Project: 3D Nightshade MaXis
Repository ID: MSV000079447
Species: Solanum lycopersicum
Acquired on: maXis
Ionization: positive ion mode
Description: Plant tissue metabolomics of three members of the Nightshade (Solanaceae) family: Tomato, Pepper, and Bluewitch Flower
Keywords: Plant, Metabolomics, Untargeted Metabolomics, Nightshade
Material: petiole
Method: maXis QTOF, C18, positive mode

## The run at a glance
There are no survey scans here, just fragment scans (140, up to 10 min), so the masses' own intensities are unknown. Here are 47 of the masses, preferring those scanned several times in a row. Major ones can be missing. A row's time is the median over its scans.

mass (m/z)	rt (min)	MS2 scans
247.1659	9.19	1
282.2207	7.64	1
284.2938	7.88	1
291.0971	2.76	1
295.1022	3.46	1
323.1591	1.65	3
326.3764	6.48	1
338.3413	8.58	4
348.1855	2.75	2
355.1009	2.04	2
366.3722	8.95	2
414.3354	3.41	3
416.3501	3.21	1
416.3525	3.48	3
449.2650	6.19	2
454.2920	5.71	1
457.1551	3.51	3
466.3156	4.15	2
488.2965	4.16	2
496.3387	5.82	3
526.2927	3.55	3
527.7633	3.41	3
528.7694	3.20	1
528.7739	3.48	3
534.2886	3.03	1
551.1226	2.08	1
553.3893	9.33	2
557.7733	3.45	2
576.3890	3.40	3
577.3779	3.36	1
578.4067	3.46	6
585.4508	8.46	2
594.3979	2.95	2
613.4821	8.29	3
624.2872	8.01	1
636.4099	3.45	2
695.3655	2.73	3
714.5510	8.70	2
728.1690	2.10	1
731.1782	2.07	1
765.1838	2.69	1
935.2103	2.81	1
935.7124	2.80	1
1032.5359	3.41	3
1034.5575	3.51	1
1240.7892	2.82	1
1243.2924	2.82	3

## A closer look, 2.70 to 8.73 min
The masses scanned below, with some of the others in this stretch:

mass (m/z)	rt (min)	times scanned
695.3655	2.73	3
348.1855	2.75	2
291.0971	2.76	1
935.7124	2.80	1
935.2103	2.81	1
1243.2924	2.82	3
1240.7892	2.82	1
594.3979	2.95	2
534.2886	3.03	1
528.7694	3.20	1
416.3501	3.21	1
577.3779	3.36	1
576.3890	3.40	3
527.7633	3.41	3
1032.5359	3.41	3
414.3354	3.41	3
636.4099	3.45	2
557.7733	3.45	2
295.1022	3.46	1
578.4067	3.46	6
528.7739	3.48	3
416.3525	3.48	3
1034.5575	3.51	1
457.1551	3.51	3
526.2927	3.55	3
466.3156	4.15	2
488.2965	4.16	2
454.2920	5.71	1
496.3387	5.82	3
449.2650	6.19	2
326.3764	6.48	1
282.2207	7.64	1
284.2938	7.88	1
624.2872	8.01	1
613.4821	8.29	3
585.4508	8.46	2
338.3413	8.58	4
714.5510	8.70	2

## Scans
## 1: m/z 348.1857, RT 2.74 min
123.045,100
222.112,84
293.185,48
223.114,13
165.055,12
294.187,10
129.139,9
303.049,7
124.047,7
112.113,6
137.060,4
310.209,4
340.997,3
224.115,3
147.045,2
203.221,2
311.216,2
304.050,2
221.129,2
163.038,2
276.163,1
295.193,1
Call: Small ions: 129.139 C7H17N2+, 123.045 C7H7O2+, 112.113 C7H14N+.

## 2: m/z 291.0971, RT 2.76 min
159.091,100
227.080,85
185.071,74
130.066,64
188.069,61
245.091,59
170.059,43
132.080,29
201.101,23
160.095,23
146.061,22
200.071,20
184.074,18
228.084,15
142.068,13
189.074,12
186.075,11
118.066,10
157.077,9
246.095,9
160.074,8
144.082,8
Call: [M+H]+ of C14H14N2O5; best candidate, uncertain: Malonyltryptophan, O=C(O)CC(=O)NC(Cc1c[nH]c2ccccc12)C(=O)O. (p = 0.67). Class: Carboxylic acids and derivatives.
Possible structures for C14H14N2O5 [M+H]+ (probability): Malonyltryptophan, O=C(O)CC(=O)NC(Cc1c[nH]c2ccccc12)C(=O)O 0.67; other 0.33
Peak assignments: 118.066 C8H8N+; 130.066 C9H8N+; 132.080 C9H10N+; 144.082 C10H10N+; 146.061 C9H8NO+; 157.077 C10H9N2+; 159.091 C10H11N2+; 170.059 C11H8NO+; 185.071 C11H9N2O+; 188.069 C11H10NO2+; 200.071 C12H10NO2+; 201.101 C12H13N2O+; 227.080 C13H11N2O2+; 245.091 C13H13N2O3+

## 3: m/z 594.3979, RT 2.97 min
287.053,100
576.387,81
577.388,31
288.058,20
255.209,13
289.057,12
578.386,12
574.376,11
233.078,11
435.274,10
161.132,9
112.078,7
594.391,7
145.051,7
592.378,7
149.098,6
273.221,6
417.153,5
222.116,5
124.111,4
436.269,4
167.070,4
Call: Best ion formula, uncertain: C33H56NO8+. (p = 0.85). Class: Steroids and steroid derivatives.
Peak assignments: 124.111 C8H14N+; 161.132 C12H17+; 167.070 C9H11O3+; 255.209 C19H27+; 273.221 C19H29O+; 287.053 C15H11O6+; 435.274 C25H39O6+; 436.269 C24H38NO6+; 576.387 C33H54NO7+

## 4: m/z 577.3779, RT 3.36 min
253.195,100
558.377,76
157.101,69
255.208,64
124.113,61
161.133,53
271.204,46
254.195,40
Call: Best ion formula, uncertain: C33H53O8+. This scan alone may not settle the call. (p = 0.87).
Peak assignments: 157.101 C12H13+; 161.133 C12H17+; 253.195 C19H25+; 271.204 C19H27O+

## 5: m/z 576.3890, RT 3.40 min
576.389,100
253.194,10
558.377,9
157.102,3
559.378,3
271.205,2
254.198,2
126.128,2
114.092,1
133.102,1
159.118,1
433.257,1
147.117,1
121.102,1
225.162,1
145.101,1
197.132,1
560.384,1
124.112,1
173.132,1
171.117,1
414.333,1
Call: Tentatively 3beta-{O-glucopyranosyloxy}-22alphaN-spirosol-5-ene, CC1CCC2(NC1)OC1CC3C4CC=C5CC(OC6OC(CO)C(O)C(O)C6O)CCC5(C)C4CCC3(C)C1C2C or a related isomer (C33H53NO7, [M+H]+). (p = 0.56). Class: Steroids and steroid derivatives.
Peak assignments: 114.092 C6H12NO+; 121.102 C9H13+; 124.112 C8H14N+; 126.128 C8H16N+; 133.102 C10H13+; 145.101 C11H13+; 147.117 C11H15+; 157.102 C12H13+; 171.117 C13H15+; 173.132 C13H17+; 197.132 C15H17+; 225.162 C17H21+; 253.194 C19H25+; 271.205 C19H27O+; 433.257 C25H37O6+; 558.377 C33H52NO6+; 576.389 precursor

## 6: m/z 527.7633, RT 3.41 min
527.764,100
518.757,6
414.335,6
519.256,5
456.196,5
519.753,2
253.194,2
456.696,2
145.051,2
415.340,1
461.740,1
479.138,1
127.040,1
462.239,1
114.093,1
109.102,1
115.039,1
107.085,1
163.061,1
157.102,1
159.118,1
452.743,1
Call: Small ions: 159.118 C12H15+, 115.039 C5H7O3+, 109.102 C8H13+, 107.085 C8H11+.

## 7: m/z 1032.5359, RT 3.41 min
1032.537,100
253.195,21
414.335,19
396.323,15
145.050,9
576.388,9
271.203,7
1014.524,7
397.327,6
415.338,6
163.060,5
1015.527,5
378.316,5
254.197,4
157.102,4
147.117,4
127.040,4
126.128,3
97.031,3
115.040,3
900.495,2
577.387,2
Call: [M+H]+ of C50H81NO21; probably Dehydrotomatine, CC1CCC2(NC1)OC1CC3C4CC=C5CC(OC6OC(CO)C(OC7OC(CO)C(O)C(OC8OCC(O)C(O)C8O)C7OC7OC(CO)C(O)C(O)C7O)C(O)C6O)CCC5(C)C4CCC3(C)C1C2C or a near isomer. (p = 0.76). Class: Steroids and steroid derivatives.
Possible structures for C50H81NO21 [M+H]+ (probability): Dehydrotomatine, CC1CCC2(NC1)OC1CC3C4CC=C5CC(OC6OC(CO)C(OC7OC(CO)C(O)C(OC8OCC(O)C(O)C8O)C7OC7OC(CO)C(O)C(O)C7O)C(O)C6O)CCC5(C)C4CCC3(C)C1C2C 0.44; other 0.56
Peak assignments: 126.128 C8H16N+; 145.050 C6H9O4+; 147.117 C11H15+; 157.102 C12H13+; 163.060 C6H11O5+; 253.195 C19H25+; 271.203 C19H27O+; 378.316 C27H40N+; 414.335 C27H44NO2+; 576.388 C33H54NO7+; 577.387 C37H53O5+; 900.495 C45H74NO17+; 1014.524 C50H80NO20+; 1032.537 precursor

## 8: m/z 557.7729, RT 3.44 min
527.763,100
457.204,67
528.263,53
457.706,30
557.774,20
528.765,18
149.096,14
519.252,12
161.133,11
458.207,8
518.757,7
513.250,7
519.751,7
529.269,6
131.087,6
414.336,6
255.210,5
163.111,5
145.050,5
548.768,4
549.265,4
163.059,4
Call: Losses from the precursor: CH2O to 527.763. Small ions: 161.133 C12H17+, 131.087 C10H11+.

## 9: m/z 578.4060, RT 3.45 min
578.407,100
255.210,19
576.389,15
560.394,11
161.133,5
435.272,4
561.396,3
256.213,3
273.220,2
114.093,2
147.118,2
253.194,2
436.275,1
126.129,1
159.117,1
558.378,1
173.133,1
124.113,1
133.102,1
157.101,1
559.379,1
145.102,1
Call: Tentatively CC1CCC2(NC1)OC1CC3C4CCC5CC(OC6OC(CO)C(O)C(O)C6O)CCC5(C)C4CCC3(C)C1C2C or a related isomer (C33H55NO7, [M+H]+). (p = 0.69). Class: Steroids and steroid derivatives.
Peak assignments: 124.113 C8H14N+; 133.102 C10H13+; 147.118 C11H15+; 157.101 C12H13+; 159.117 C12H15+; 161.133 C12H17+; 173.133 C13H17+; 253.194 C19H25+; 255.210 C19H27+; 273.220 C19H29O+; 435.272 C25H39O6+; 560.394 C33H54NO6+; 578.407 precursor

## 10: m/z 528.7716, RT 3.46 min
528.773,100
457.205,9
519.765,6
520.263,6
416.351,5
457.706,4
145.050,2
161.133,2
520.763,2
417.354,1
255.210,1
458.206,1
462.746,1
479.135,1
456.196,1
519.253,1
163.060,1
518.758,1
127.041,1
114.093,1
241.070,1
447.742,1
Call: Small ions: 161.133 C12H17+, 114.093 C6H12NO+.

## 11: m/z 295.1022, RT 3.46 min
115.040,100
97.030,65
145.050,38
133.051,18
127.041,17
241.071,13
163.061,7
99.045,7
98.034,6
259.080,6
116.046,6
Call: C11H19O9+; most likely C11H18O9 as [M+H]+. No structure assigned. (p = 0.82).
Possible structures for C11H20O10 [M+H-H2O]+ (probability): Vicianose, OC1COC(OCC2OC(O)C(O)C(O)C2O)C(O)C1O 0.12; other 0.88
Peak assignments: 99.045 C5H7O2+; 115.040 C5H7O3+; 133.051 C5H9O4+; 145.050 C6H9O4+; 163.061 C6H11O5+; 241.071 C11H13O6+; 259.080 C11H15O7+

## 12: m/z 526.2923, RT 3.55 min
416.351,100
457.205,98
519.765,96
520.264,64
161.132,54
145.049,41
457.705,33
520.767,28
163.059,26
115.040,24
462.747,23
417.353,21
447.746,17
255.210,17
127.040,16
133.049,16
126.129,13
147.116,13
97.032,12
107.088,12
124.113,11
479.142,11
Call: Small ions: 124.113 C8H14N+.

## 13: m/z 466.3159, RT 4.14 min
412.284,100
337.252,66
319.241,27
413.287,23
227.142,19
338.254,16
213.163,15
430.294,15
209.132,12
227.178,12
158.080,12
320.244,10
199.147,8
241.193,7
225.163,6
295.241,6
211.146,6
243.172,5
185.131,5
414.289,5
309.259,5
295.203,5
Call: C26H43NO6, seen as [M+H]+. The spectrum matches glycocholic acid, CC(CCC(=O)NCC(=O)O)C1CCC2C3C(O)CC4CC(O)CCC4(C)C3CC(O)C12C (MSI level 2). Compound class: Steroids and steroid derivatives.
Peak assignments: 158.080 C7H12NO3+ (piece *C(C)CCC(=O)NCC(=O)O); 199.147 C15H19+; 209.132 C16H17+; 213.163 C16H21+; 225.163 C17H21+; 227.142 C16H19O+; 227.178 C17H23+; 241.193 C18H25+; 243.172 C17H23O+; 319.241 C24H31+; 337.252 C24H33O+; 412.284 C26H38NO3+; 430.294 C26H40NO4+

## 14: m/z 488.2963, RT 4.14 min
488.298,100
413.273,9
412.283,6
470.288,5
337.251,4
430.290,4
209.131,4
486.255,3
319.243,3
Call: Comes out with scan 13, and together they fit one molecule, C26H43NO6, as [M+H]+ there and [M+Na]+ here. [M+Na]+ of C26H43NO6; best candidate, uncertain: glycocholic acid, CC(CCC(=O)NCC(=O)O)C1CCC2C3C(O)CC4CC(O)CCC4(C)C3CC(O)C12C. (p = 0.55). Class: Steroids and steroid derivatives.
Possible structures for C26H43NO6 [M+Na]+ (probability): glycocholic acid, CC(CCC(=O)NCC(=O)O)C1CCC2C3C(O)CC4CC(O)CCC4(C)C3CC(O)C12C 0.55; CC(CCC(=O)NCC(=O)O)C1CCC2C3CC(O)C4CC(O)CCC4(C)C3CC(O)C12C 0.04; other 0.41
Peak assignments: 319.243 C24H31+; 430.290 C24H41NNaO4+; 470.288 C26H41NNaO5+; 488.298 precursor

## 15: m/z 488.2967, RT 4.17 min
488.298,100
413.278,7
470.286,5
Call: Elutes with scan 13, and the two masses fit one molecule, C26H43NO6, as [M+H]+ there and [M+Na]+ here. So this ion is probably C26H43NNaO6+.
Possible structures for C26H43NO6 [M+Na]+ (probability): glycohyocholic acid, CC(CCC(=O)NCC(=O)O)C1CCC2C3C(O)C(O)C4CC(O)CCC4(C)C3CCC12C 0.18; CC(CCC(=O)NCC(=O)O)C1CCC2C3(O)CCC4CC(O)CCC4(C)C3CC(O)C12C 0.08; CC(CCC(=O)NCC(=O)O)C1CCC2C3CC(O)C4CC(O)CCC4(C)C3CC(O)C12C 0.08; CC(CCC(=O)NCC(=O)O)C1CCC2C3CC(O)C4(O)CC(O)CCC4(C)C3CCC12C 0.04; other 0.62
Peak assignments: 470.286 C26H41NNaO5+; 488.298 precursor

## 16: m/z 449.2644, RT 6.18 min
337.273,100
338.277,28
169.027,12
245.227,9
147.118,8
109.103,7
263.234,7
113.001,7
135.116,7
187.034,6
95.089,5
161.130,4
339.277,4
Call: Tentatively CCCCCC=CCC=CCCCCCCCC(=O)OCC(O)COP(=O)(O)OC or a related isomer (C22H41O7P, [M+H]+). (p = 0.52). Class: Glycerophospholipids. This scan alone may not settle the call.
Possible structures for C22H41O7P [M+H]+ (probability): CCCCCC=CCC=CCCCCCCCC(=O)OCC(O)COP(=O)(O)OC 0.36; CCCCCC=CCC=CCCCCCCCC(=O)OC(CO)COP(=O)(O)OC (in silico) 0.04; other 0.60
Peak assignments: 113.001 CH6O4P+; 135.116 C10H15+; 147.118 C11H15+; 245.227 C18H29+; 337.273 C21H37O3+

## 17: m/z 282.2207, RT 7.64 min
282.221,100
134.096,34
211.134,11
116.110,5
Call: [M+H]+ of C20H27N; best candidate, uncertain: N-phenyl-4-(2,4,4-trimethylpentan-2-yl)aniline, CC(C)(C)CC(C)(C)c1ccc(Nc2ccccc2)cc1. (p = 0.55). Class: Benzene and substituted derivatives.
Possible structures for C20H27N [M+H]+ (probability): N-phenyl-4-(2,4,4-trimethylpentan-2-yl)aniline, CC(C)(C)CC(C)(C)c1ccc(Nc2ccccc2)cc1 0.55; DBDPA, CC(C)(C)c1ccc(Nc2ccc(C(C)(C)C)cc2)cc1 0.10; 4-(2-methylheptan-2-yl)-N-phenylaniline, CCCCCC(C)(C)c1ccc(Nc2ccccc2)cc1 0.06; other 0.29
Peak assignments: 134.096 C9H12N+; 282.221 precursor

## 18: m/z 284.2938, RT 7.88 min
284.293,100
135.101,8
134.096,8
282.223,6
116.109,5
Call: Composition C18H38NO+; not identified further.

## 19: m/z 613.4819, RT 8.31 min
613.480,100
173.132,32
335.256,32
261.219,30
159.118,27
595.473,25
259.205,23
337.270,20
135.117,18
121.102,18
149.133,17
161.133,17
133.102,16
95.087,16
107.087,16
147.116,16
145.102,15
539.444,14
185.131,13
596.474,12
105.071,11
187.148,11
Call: C39H65O5+; most likely C39H64O5 as [M+H]+. No structure assigned. (p = 0.91).
Peak assignments: 107.087 C8H11+; 133.102 C10H13+; 135.117 C10H15+; 145.102 C11H13+; 147.116 C11H15+; 149.133 C11H17+; 159.118 C12H15+; 161.133 C12H17+; 173.132 C13H17+; 185.131 C14H17+; 187.148 C14H19+; 259.205 C18H27O+; 261.219 C18H29O+; 335.256 C21H35O3+; 539.444 C36H59O3+; 595.473 C39H63O4+; 613.480 precursor

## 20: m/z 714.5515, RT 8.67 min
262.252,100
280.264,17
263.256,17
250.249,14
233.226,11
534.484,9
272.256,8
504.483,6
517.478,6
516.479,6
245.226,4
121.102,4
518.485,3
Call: Tentatively the lipid HexCer 34:2;O3 (C40H75NO9, [M+H]+). (p = 0.52).
Peak assignments: 121.102 C9H13+; 233.226 C17H29+; 245.226 C18H29+; 262.252 C18H32N+; 272.256 C16H34NO2+; 280.264 C18H34NO+; 516.479 C34H62NO2+; 534.484 C34H64NO3+

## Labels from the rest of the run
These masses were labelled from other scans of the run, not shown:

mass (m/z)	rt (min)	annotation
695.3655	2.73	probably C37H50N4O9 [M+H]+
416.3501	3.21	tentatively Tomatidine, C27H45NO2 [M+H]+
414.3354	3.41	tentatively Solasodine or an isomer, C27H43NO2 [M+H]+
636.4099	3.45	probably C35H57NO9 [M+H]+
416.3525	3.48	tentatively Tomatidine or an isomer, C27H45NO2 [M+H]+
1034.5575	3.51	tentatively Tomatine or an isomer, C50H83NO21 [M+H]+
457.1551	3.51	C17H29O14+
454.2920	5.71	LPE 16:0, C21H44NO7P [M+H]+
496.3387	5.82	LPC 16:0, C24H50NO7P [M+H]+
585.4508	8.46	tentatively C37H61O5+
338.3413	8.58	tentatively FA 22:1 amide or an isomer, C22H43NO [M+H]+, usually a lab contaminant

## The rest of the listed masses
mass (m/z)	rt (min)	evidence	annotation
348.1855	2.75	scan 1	unknown
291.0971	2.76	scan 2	tentatively Malonyltryptophan, C14H14N2O5 [M+H]+
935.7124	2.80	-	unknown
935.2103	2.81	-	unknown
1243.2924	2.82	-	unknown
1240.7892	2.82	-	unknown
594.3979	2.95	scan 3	tentatively C33H56NO8+
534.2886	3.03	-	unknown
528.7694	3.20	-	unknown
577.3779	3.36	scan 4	tentatively C33H53O8+
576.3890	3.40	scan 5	tentatively 3beta-{O-glucopyranosyloxy}-22alphaN-spirosol-5-ene or an isomer, C33H53NO7 [M+H]+
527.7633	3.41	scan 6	unknown
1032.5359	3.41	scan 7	likely Dehydrotomatine or an isomer, C50H81NO21 [M+H]+
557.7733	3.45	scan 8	unknown
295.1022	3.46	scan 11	probably C11H18O9 [M+H]+
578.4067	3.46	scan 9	tentatively CC1CCC2(NC1)OC1CC3C4CCC5CC(OC6OC(CO)C(O)C(O)C6O)CCC5(C)C4CCC3(C)C1C2C or an isomer, C33H55NO7 [M+H]+
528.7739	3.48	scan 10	unknown
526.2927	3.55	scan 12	unknown
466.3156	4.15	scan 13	putatively glycocholic acid, C26H43NO6 [M+H]+
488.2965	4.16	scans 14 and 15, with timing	probably [M+Na]+ of the molecule that gives 466.3156 (putatively glycocholic acid)
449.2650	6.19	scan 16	tentatively CCCCCC=CCC=CCCCCCCCC(=O)OCC(O)COP(=O)(O)OC or an isomer, C22H41O7P [M+H]+
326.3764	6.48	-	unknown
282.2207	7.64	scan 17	tentatively N-phenyl-4-(2,4,4-trimethylpentan-2-yl)aniline, C20H27N [M+H]+, usually a lab contaminant
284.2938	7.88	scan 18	probably C18H38NO+
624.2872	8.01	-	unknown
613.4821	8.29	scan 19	probably C39H64O5 [M+H]+
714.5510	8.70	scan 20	tentatively HexCer 34:2;O3, C40H75NO9 [M+H]+

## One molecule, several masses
- At 4.15 min, 2 masses probably come from one molecule, putatively glycocholic acid (C26H43NO6): 466.3156 [M+H]+ and 488.2965 [M+Na]+.